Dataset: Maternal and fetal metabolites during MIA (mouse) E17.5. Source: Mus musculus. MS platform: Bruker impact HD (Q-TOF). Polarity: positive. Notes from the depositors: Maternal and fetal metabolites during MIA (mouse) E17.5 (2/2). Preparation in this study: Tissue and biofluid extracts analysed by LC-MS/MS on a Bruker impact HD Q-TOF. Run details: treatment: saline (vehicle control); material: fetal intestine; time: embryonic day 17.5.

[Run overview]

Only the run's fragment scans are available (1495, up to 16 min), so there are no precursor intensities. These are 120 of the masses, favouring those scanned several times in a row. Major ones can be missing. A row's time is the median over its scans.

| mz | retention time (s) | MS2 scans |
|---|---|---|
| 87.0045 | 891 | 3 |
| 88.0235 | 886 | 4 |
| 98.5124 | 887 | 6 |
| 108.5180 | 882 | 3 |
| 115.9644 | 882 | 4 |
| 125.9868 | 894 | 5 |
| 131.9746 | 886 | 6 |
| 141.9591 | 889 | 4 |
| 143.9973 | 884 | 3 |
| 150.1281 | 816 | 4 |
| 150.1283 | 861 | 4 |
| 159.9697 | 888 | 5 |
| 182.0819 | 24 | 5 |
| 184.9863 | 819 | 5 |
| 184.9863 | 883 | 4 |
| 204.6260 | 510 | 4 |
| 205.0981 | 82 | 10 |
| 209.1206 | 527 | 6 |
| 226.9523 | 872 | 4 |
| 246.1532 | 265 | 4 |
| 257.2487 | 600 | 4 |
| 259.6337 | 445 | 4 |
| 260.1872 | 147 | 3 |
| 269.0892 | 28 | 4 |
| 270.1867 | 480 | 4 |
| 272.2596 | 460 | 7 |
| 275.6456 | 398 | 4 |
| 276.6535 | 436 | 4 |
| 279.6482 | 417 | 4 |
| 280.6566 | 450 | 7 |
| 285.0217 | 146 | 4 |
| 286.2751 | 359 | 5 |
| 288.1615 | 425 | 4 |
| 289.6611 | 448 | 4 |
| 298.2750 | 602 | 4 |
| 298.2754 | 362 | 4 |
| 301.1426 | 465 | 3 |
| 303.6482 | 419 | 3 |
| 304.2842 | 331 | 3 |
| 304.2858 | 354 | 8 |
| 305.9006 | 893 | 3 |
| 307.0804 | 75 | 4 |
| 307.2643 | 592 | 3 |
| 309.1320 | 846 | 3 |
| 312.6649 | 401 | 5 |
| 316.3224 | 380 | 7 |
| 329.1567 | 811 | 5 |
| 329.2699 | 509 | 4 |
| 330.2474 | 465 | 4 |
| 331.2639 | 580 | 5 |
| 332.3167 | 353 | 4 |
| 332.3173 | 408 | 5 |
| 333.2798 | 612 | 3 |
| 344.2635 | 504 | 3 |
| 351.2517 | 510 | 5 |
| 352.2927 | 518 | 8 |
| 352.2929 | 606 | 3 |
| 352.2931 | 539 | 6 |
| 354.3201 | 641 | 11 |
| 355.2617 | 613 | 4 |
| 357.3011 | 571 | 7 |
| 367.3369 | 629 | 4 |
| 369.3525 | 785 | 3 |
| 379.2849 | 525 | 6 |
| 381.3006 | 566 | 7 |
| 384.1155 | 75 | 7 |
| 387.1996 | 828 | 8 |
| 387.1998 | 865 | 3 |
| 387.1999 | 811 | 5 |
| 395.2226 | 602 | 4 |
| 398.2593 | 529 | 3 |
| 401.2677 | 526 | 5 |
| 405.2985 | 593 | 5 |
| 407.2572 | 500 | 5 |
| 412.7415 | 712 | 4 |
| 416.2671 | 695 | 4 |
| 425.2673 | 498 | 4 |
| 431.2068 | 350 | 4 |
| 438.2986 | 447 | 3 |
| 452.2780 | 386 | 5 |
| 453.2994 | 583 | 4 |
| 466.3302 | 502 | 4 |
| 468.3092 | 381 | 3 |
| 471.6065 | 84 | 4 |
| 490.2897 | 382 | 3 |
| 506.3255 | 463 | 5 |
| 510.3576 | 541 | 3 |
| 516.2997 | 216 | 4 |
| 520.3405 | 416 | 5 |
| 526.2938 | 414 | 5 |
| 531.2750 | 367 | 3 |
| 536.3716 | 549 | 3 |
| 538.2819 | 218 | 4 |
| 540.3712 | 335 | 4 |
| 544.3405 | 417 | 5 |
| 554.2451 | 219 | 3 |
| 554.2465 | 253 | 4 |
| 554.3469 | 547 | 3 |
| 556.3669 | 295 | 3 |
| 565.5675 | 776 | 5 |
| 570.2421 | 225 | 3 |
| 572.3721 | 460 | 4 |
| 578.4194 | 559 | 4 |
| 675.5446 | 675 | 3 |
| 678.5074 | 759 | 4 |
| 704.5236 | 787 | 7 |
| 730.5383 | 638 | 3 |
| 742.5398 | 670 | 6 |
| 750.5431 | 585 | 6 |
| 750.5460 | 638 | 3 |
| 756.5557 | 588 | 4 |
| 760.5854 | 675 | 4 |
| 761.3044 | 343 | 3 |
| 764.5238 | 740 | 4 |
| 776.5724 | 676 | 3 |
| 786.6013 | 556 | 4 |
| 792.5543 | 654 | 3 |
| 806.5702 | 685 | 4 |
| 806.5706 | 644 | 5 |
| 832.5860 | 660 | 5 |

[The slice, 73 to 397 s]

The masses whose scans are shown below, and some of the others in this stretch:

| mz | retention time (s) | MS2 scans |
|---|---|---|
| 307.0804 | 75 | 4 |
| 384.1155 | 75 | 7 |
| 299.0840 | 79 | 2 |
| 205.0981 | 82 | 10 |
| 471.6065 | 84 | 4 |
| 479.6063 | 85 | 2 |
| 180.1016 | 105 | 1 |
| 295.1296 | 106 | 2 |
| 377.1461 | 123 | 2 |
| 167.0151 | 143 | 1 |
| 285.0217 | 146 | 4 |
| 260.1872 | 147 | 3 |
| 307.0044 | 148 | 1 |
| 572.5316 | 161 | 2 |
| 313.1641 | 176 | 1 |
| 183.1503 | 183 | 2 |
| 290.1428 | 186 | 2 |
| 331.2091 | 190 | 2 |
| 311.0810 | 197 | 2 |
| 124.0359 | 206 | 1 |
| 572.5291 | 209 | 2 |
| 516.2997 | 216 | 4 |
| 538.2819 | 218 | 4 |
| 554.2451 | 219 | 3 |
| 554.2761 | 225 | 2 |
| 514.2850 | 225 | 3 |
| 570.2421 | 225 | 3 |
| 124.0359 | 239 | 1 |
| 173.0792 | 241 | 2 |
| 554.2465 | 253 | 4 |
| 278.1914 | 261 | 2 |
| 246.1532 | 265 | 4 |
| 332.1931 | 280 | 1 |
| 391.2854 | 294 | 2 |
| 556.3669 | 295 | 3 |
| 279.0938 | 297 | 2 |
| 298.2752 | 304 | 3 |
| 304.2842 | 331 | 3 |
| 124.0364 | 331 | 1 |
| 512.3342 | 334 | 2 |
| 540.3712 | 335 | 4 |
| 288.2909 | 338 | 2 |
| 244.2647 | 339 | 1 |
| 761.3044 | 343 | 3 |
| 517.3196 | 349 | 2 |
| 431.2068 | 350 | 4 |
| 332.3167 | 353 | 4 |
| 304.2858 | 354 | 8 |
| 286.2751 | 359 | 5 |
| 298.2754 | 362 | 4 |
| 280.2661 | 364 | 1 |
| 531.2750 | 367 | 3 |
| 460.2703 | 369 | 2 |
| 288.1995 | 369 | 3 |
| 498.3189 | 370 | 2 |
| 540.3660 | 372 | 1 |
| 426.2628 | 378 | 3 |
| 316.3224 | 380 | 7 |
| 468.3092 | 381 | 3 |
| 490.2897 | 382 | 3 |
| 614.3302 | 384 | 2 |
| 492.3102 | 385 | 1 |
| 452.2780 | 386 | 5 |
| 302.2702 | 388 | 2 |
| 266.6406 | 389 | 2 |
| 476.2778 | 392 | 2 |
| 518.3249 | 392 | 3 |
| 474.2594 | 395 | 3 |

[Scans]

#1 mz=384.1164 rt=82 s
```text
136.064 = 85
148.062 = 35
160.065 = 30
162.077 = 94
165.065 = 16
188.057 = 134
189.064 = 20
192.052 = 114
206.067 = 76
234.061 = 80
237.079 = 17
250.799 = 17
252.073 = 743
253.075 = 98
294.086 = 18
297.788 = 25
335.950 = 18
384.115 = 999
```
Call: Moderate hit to S-N6-succinyladenosine, O=C(O)CC(Nc1ncnc2c1ncn2C1OC(CO)C(O)C1O)C(=O)O; C14H17N5O8 as [M+H]+. The formula is firmer than the structure.
Peak formulas, by exact mass: m/z 136.064 C7H8N2O+•; m/z 162.077 C6H12NO4+; m/z 192.052 C7H6N5O2+ (C7H12O6 lost); m/z 206.067 C7H12NO6+ (C7H6N4O2 lost); m/z 234.061 C6H10N4O6+•; m/z 384.115 precursor

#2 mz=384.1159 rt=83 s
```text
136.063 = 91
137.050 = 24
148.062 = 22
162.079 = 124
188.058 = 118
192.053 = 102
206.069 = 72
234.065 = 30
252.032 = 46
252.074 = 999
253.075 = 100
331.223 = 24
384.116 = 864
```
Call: [M+H]+, C14H17N5O8, OCC1OC(n2cnc3c(NC(CC(=O)O)C(=O)O)ncnc32)C(O)C1O, S-N6-succinyladenosine [level 2].
Peak formulas, by exact mass: m/z 136.063 C5H6N5+ protonated adenine; m/z 162.079 C9H10N2O+•; m/z 188.058 C8H6N5O+ (C6H12O7 lost); m/z 192.053 C7H6N5O2+ (C7H12O6 lost); m/z 206.069 C8H8N5O2+ (C6H10O6 lost); m/z 252.074 C9H10N5O4+ from *n1cnc2c(NC(CC(=O)O)C(=O)O)ncnc21; m/z 384.116 precursor

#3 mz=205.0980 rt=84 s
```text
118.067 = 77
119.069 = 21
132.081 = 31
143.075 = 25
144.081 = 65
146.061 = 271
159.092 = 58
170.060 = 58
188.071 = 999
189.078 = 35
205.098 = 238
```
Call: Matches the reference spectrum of Tryptophan. Formula C11H12N2O2, ion [M+H]+, structure c1[nH]c2ccccc2c1CC(N)C(=O)O. Could also be O=C(O)CNCc1c[nH]c2ccccc12.
Peak formulas, by exact mass: m/z 118.067 C8H8N+ (C3H5NO2 lost); m/z 132.081 C9H10N+ (C2H3NO2 lost); m/z 144.081 C10H10N+ (CH3NO2 lost); m/z 146.061 C9H8NO+ (C2H5NO lost); m/z 159.092 C10H11N2+ (CH2O2 lost); m/z 170.060 C11H8NO+ (H2O + NH3 lost); m/z 188.071 C11H10NO2+ (NH3 lost); m/z 205.098 precursor

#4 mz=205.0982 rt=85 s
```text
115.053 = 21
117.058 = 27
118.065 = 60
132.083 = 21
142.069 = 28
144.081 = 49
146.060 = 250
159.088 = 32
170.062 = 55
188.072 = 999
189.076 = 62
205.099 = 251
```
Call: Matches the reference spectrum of Tryptophan. Formula C11H12N2O2, ion [M+H]+, structure NC(Cc1c[nH]c2ccccc12)C(=O)O. Alternative with the same formula: O=C(O)CNCc1c[nH]c2ccccc12.
Peak formulas, by exact mass: m/z 118.065 C8H8N+ (C3H5NO2 lost); m/z 144.081 C10H10N+ (CH3NO2 lost); m/z 170.062 C11H8NO+ (H2O + NH3 lost); m/z 188.072 C11H10NO2+ (NH3 lost); m/z 205.099 precursor

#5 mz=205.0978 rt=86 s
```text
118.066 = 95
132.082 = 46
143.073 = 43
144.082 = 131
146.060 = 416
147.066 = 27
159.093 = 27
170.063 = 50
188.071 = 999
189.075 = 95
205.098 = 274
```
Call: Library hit: Tryptophan; C11H12N2O2; [M+H]+; [nH]1cc(CC(N)C(=O)O)c2ccccc12. Ambiguous: O=C(O)CNCc1c[nH]c2ccccc12 fits too.
Peak formulas, by exact mass: m/z 118.066 C8H8N+ (C3H5NO2 lost); m/z 132.082 C9H10N+ (C2H3NO2 lost); m/z 144.082 C10H10N+ (CH3NO2 lost); m/z 146.060 C9H8NO+ (C2H5NO lost); m/z 159.093 C10H11N2+ (CH2O2 lost); m/z 188.071 C11H10NO2+ (NH3 lost); m/z 205.098 precursor

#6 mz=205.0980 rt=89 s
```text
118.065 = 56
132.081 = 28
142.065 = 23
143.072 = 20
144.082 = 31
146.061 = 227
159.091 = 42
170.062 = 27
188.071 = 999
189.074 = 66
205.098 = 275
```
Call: [M+H]+, C11H12N2O2, c1ccc2[nH]cc(CC(N)C(=O)O)c2c1, Tryptophan [level 2] The spectrum does not separate it from O=C(O)CNCc1c[nH]c2ccccc12.
Peak formulas, by exact mass: m/z 118.065 C8H8N+ (C3H5NO2 lost); m/z 132.081 C9H10N+ (C2H3NO2 lost); m/z 144.082 C10H10N+ (CH3NO2 lost); m/z 146.061 C9H8NO+ (C2H5NO lost); m/z 170.062 C11H8NO+ (H2O + NH3 lost); m/z 188.071 C11H10NO2+ (NH3 lost); m/z 205.098 precursor

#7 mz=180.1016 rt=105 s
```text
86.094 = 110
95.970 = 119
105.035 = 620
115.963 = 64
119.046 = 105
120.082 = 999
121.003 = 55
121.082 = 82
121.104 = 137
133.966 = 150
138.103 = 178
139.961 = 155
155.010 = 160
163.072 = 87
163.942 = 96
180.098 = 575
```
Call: Small ions: 138.103 C7H12N3+, 120.082 C8H10N+. Commonly read as 120.082 (phenylalanine immonium), though other structures fit. No formula scored well. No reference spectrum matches.

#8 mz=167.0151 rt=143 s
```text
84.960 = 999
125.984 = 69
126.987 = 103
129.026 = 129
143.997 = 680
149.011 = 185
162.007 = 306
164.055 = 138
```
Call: Reads as manganese adduct ion (MnC6H10NO+). (p = 0.63)

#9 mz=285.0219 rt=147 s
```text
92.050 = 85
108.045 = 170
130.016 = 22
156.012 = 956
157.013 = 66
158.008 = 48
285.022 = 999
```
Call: Neutral formula C10H9ClN4O2S ([M+H]+); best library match Sulfachloropyridazine, SMILES Nc1ccc(S(=O)(=O)Nc2ccc(Cl)nn2)cc1. Ambiguous: Sulfaclozine (Nc1ccc(S(=O)(=O)Nc2cncc(Cl)n2)cc1) fits too.
Peak formulas, by exact mass: m/z 92.050 C6H6N+ (C4H4ClN3O2S lost); m/z 108.045 C6H6NO+ (C4H4ClN3OS lost); m/z 156.012 C6H6NO2S+ (C4H4ClN3 lost); m/z 285.022 precursor

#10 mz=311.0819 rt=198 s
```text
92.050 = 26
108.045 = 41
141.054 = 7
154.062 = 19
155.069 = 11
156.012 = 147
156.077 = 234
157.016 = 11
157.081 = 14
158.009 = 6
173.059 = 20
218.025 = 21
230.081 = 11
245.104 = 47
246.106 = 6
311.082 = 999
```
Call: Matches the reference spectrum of Sulfadimethoxine. Formula C12H14N4O4S, ion [M+H]+, structure COc1cc(NS(=O)(=O)c2ccc(N)cc2)nc(OC)n1. The isomer Sulfadoxine (COc1ncnc(NS(=O)(=O)c2ccc(N)cc2)c1OC) fits about as well.
Peak formulas, by exact mass: m/z 92.050 C6H6N+; m/z 108.045 C6H6NO+; m/z 154.062 C6H8N3O2+ (C6H7NO2S lost); m/z 156.012 C6H6NO2S+ (C6H9N3O2 lost); m/z 156.077 C6H10N3O2+ (C6H5NO2S lost); m/z 218.025 C6H8N3O4S+ (C6H7N lost); m/z 245.104 C12H13N4O2+ (H2O2S lost); m/z 311.082 precursor

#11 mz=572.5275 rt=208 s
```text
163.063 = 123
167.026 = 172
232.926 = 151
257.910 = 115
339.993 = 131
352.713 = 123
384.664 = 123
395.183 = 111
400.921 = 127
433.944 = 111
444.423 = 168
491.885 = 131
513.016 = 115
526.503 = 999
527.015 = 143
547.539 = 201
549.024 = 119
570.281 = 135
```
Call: No formula scored well. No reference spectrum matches.

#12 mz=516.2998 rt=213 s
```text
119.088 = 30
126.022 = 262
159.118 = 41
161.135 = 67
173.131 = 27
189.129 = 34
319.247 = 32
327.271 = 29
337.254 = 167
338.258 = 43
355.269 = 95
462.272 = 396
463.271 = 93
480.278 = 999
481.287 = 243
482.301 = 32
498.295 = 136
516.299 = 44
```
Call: [M+H]+ of C26H45NO7S. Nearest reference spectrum taurohyocholic acid, CC(CCC(=O)NCCS(=O)(=O)O)C1CCC2C3C(O)C(O)C4CC(O)CCC4(C)C3CCC12C; the fit is partial, so an isomer is as likely.
Peak formulas, by exact mass: m/z 126.022 C2H8NO3S+; m/z 337.254 C24H33O+; m/z 355.269 C21H39O2S+ (C5H7NO5 lost); m/z 462.272 C26H40NO4S+ (3 H2O lost); m/z 480.278 C26H42NO5S+ (2 H2O lost); m/z 481.287 C26H43NO5S+•; m/z 516.299 precursor

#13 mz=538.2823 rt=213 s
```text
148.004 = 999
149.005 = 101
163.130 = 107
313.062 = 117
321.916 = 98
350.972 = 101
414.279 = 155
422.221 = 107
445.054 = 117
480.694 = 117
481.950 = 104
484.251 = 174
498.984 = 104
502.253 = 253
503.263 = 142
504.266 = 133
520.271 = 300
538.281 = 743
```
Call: Comes out with scan 12, and together they fit one molecule, C26H45NO7S, as [M+H]+ there and [M+Na]+ here. The ion is then C26H45NNaO7S+.
Peak formulas, by exact mass: m/z 520.271 C26H43NNaO6S+ (H2O lost); m/z 538.281 precursor

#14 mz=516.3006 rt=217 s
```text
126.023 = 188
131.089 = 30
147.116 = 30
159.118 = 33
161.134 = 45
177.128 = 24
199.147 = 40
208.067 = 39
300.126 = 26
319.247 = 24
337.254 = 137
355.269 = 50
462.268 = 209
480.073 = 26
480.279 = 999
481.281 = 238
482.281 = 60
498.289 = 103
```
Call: Formula C26H45NO7S, ion [M+H]+. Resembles taurohyocholic acid (CC(CCC(=O)NCCS(=O)(=O)O)C1CCC2C3C(O)C(O)C4CC(O)CCC4(C)C3CCC12C) but not peak for peak; possibly an isomer.
Peak formulas, by exact mass: m/z 126.023 C2H8NO3S+; m/z 319.247 C21H35S+ (C5H11NO7 lost); m/z 337.254 C24H33O+; m/z 355.269 C21H39O2S+ (C5H7NO5 lost); m/z 462.268 C26H40NO4S+ (3 H2O lost); m/z 480.279 C26H42NO5S+ (2 H2O lost); m/z 498.289 C26H44NO6S+ (H2O lost)

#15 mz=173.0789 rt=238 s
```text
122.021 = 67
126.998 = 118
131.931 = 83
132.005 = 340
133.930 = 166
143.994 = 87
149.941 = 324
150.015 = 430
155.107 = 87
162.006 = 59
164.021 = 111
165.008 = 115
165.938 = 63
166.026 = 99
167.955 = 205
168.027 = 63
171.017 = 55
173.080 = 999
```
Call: Best ion formula, uncertain: C6H14NaO4+. This spectrum alone may not be enough to confirm it. Some main peaks are unassigned, so the spectrum may be mixed.

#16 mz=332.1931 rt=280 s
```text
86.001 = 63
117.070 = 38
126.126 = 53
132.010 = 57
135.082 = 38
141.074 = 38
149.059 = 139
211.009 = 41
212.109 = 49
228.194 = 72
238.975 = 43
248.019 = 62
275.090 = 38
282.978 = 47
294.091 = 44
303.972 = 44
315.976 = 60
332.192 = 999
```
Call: Small ions: 117.070 C9H9+. No formula scored well. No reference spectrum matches.

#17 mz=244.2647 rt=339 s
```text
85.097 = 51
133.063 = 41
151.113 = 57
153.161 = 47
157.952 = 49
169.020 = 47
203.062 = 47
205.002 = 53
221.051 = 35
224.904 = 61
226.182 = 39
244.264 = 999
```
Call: Best ion formula, uncertain: C15H34NO+. A better scan would help confirm this.

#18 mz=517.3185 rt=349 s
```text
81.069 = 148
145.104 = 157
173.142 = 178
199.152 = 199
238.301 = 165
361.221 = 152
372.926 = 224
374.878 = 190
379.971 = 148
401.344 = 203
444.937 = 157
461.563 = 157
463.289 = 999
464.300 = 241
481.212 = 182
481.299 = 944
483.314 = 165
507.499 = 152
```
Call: Losses from the precursor: 2 H2O to 481.299, 3 H2O to 463.289. No formula scored well. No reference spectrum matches.

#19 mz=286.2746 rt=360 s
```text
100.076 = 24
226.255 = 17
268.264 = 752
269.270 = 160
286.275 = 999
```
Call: C17H36NO2+; most likely C17H35NO2 as [M+H]+. No structure assigned. A better scan would help confirm this. (p = 0.76).
Chance of each structure for C17H35NO2 [M+H]+: 3-dehydro-15-methylhexadecasphinganine, CC(C)CCCCCCCCCCCC(=O)C(N)CO (0.09); 3-hydroxy-N-methylhexadecanamide, CCCCCCCCCCCCCC(O)CC(=O)NC (0.03); not listed (0.88)
Peak formulas, by exact mass: m/z 268.264 C17H34NO+ (H2O lost); m/z 286.275 precursor

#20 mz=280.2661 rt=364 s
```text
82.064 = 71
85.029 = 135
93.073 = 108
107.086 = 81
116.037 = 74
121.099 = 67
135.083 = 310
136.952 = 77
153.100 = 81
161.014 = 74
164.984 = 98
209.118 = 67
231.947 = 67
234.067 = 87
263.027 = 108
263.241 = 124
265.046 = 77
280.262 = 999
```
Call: Losses from the precursor: NH3 to 263.241. Small ions: 107.086 C8H11+. No formula scored well. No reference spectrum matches.

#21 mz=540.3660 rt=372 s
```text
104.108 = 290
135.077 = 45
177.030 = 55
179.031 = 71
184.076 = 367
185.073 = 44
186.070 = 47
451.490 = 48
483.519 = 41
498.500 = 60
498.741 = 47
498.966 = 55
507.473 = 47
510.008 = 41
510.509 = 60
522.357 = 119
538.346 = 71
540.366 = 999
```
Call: Best ion formula, uncertain: C26H55NO8P+.

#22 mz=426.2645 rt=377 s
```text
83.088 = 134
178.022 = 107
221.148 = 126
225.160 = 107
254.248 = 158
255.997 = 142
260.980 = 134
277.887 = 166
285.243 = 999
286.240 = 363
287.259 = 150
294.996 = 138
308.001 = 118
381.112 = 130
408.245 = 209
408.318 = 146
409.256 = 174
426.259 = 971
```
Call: Level 3: LPE 14:0 | C19H40NO7P | [M+H]+.
Peak formulas, by exact mass: m/z 285.243 C17H33O3+ (C2H8NO4P lost); m/z 286.240 C16H32NO3+ (C3H9O4P lost); m/z 287.259 C17H35O3+ (C2H6NO4P lost); m/z 426.259 precursor

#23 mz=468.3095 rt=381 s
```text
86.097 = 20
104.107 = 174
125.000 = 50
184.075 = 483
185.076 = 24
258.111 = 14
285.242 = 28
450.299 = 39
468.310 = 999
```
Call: lysophosphatidylcholine; LPC 14:0; C22H46NO7P; [M+H]+. Branching and the place of the chain on the backbone are not determined.
Peak formulas, by exact mass: m/z 86.097 C5H12N+; m/z 104.107 C5H14NO+; m/z 125.000 C2H6O4P+; m/z 184.075 C5H15NO4P+; m/z 450.299 C22H45NO6P+ (H2O lost); m/z 468.310 precursor

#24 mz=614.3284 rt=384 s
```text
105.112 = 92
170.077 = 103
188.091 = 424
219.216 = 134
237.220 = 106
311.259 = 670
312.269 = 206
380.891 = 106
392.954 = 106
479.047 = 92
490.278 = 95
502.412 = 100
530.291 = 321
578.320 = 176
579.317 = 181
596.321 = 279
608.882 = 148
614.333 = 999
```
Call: Losses from the precursor: H2O to 596.321. No formula scored well. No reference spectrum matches.

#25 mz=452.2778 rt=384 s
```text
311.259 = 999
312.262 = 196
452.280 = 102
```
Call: [M+H]+ of LPE 16:1, C21H42NO7P (rule-based lipid annotation).
Peak formulas, by exact mass: m/z 311.259 C19H35O3+ (C2H8NO4P lost); m/z 452.280 precursor

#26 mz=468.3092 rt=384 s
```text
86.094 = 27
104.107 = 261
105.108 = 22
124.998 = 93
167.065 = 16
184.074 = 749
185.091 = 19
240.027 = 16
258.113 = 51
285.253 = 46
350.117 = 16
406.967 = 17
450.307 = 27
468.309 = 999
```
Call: Lipid: LPC 14:0 (C22H46NO7P, [M+H]+).
Peak formulas, by exact mass: m/z 104.107 C5H14NO+; m/z 184.074 C5H15NO4P+; m/z 468.309 precursor

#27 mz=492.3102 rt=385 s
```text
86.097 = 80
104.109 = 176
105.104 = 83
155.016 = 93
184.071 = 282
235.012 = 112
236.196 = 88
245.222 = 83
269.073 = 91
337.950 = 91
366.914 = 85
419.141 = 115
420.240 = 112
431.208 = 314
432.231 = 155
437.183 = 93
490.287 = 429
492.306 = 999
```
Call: Small ions: 86.097 C5H12N+. No formula scored well. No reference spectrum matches.

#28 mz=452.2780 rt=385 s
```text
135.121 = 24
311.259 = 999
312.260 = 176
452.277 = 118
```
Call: Level 3: LPE 16:1 | C21H42NO7P | [M+H]+.
Peak formulas, by exact mass: m/z 311.259 C19H35O3+ (C2H8NO4P lost); m/z 452.277 precursor

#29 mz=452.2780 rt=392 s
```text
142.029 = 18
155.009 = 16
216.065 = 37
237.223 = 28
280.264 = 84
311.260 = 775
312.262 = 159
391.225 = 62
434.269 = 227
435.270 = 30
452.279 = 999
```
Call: Lipid: LPE 16:1 (C21H42NO7P, [M+H]+).
Peak formulas, by exact mass: m/z 280.264 C18H34NO+ (C3H9O6P lost); m/z 311.260 C19H35O3+ (C2H8NO4P lost); m/z 391.225 C19H36O6P+ (C2H7NO lost); m/z 434.269 C21H41NO6P+ (H2O lost); m/z 452.279 precursor

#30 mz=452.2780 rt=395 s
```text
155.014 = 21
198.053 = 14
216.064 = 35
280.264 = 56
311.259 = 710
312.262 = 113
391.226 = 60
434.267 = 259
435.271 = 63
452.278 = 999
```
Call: Fragments are those of a lysophosphatidylethanolamine. Mass fits LPE 16:1, C21H42NO7P, as [M+H]+.
Peak formulas, by exact mass: m/z 216.064 C5H15NO6P+; m/z 280.264 C18H34NO+ (C3H9O6P lost); m/z 311.259 C19H35O3+ (C2H8NO4P lost); m/z 391.226 C19H36O6P+ (C2H7NO lost); m/z 452.278 precursor

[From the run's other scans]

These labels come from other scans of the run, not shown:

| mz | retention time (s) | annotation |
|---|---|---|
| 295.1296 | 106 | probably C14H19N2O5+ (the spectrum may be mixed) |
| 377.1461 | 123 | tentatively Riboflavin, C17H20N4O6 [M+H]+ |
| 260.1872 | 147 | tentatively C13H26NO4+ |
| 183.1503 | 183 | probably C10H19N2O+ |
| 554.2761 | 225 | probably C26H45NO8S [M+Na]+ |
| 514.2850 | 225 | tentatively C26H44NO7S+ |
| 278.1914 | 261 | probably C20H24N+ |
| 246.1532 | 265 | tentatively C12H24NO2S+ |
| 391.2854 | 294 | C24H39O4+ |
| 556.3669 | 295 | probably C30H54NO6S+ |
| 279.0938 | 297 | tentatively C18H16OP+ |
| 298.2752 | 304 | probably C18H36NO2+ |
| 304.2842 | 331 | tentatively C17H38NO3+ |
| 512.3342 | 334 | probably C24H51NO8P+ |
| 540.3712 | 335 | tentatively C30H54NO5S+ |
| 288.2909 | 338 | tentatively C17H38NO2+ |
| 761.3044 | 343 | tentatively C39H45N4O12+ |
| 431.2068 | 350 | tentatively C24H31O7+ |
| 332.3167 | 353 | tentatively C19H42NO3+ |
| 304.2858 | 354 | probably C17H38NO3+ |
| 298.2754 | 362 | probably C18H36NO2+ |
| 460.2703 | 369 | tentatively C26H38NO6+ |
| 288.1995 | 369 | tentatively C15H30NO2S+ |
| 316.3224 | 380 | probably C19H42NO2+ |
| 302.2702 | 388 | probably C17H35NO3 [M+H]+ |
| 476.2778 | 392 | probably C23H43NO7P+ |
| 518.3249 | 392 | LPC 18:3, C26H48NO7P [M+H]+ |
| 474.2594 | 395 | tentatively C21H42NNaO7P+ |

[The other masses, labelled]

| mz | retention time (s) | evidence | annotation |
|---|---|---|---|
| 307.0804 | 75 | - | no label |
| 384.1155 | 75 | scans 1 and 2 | putatively S-N6-succinyladenosine, C14H17N5O8 [M+H]+ |
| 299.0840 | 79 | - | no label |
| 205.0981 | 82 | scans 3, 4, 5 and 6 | putatively Tryptophan or an isomer, C11H12N2O2 [M+H]+ |
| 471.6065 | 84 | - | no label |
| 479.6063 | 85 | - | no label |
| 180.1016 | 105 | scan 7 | no label |
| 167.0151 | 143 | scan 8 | probably a manganese adduct ion |
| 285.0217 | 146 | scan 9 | putatively Sulfachloropyridazine or an isomer, C10H9ClN4O2S [M+H]+, often an added standard |
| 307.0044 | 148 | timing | probably [M+Na]+ of the molecule that gives 285.0217 (putatively Sulfachloropyridazine or an isomer), often an added standard |
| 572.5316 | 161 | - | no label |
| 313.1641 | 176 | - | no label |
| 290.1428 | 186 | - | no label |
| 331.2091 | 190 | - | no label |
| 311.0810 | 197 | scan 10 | putatively Sulfadimethoxine or an isomer, C12H14N4O4S [M+H]+, often an added standard |
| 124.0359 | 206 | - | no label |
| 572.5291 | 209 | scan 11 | no label |
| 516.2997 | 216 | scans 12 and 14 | tentatively taurohyocholic acid or an isomer, C26H45NO7S [M+H]+ |
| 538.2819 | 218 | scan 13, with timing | probably [M+Na]+ of the molecule that gives 516.2997 (tentatively taurohyocholic acid or an isomer) |
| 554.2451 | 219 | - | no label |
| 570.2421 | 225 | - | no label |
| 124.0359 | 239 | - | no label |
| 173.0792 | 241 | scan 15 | tentatively C6H14NaO4+ (the spectrum may be mixed) |
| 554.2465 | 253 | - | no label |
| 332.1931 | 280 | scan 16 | no label |
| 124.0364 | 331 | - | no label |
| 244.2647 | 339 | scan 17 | tentatively C15H34NO+ |
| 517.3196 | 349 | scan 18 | no label |
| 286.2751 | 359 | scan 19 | probably C17H35NO2 [M+H]+ |
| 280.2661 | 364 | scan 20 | no label |
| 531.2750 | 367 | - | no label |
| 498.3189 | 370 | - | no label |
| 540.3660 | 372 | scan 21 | tentatively C26H55NO8P+ |
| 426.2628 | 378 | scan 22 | LPE 14:0, C19H40NO7P [M+H]+ |
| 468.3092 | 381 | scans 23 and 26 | LPC 14:0, C22H46NO7P [M+H]+ |
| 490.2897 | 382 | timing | probably [M+Na]+ of the molecule that gives 468.3092 (LPC 14:0) |
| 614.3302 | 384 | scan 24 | no label |
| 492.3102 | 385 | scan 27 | no label |
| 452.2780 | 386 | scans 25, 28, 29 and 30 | LPE 16:1, C21H42NO7P [M+H]+ |
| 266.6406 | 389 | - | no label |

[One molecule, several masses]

- At 146 s, 2 masses probably come from one molecule, putatively Sulfachloropyridazine or an isomer (C10H9ClN4O2S), often an added standard: 285.0217 [M+H]+ and 307.0044 [M+Na]+.
- At 216 s, 2 masses probably come from one molecule, tentatively taurohyocholic acid or an isomer (C26H45NO7S): 516.2997 [M+H]+ and 538.2819 [M+Na]+.
- At 381 s, 2 masses probably come from one molecule, LPC 14:0 (C22H46NO7P): 468.3092 [M+H]+ and 490.2897 [M+Na]+.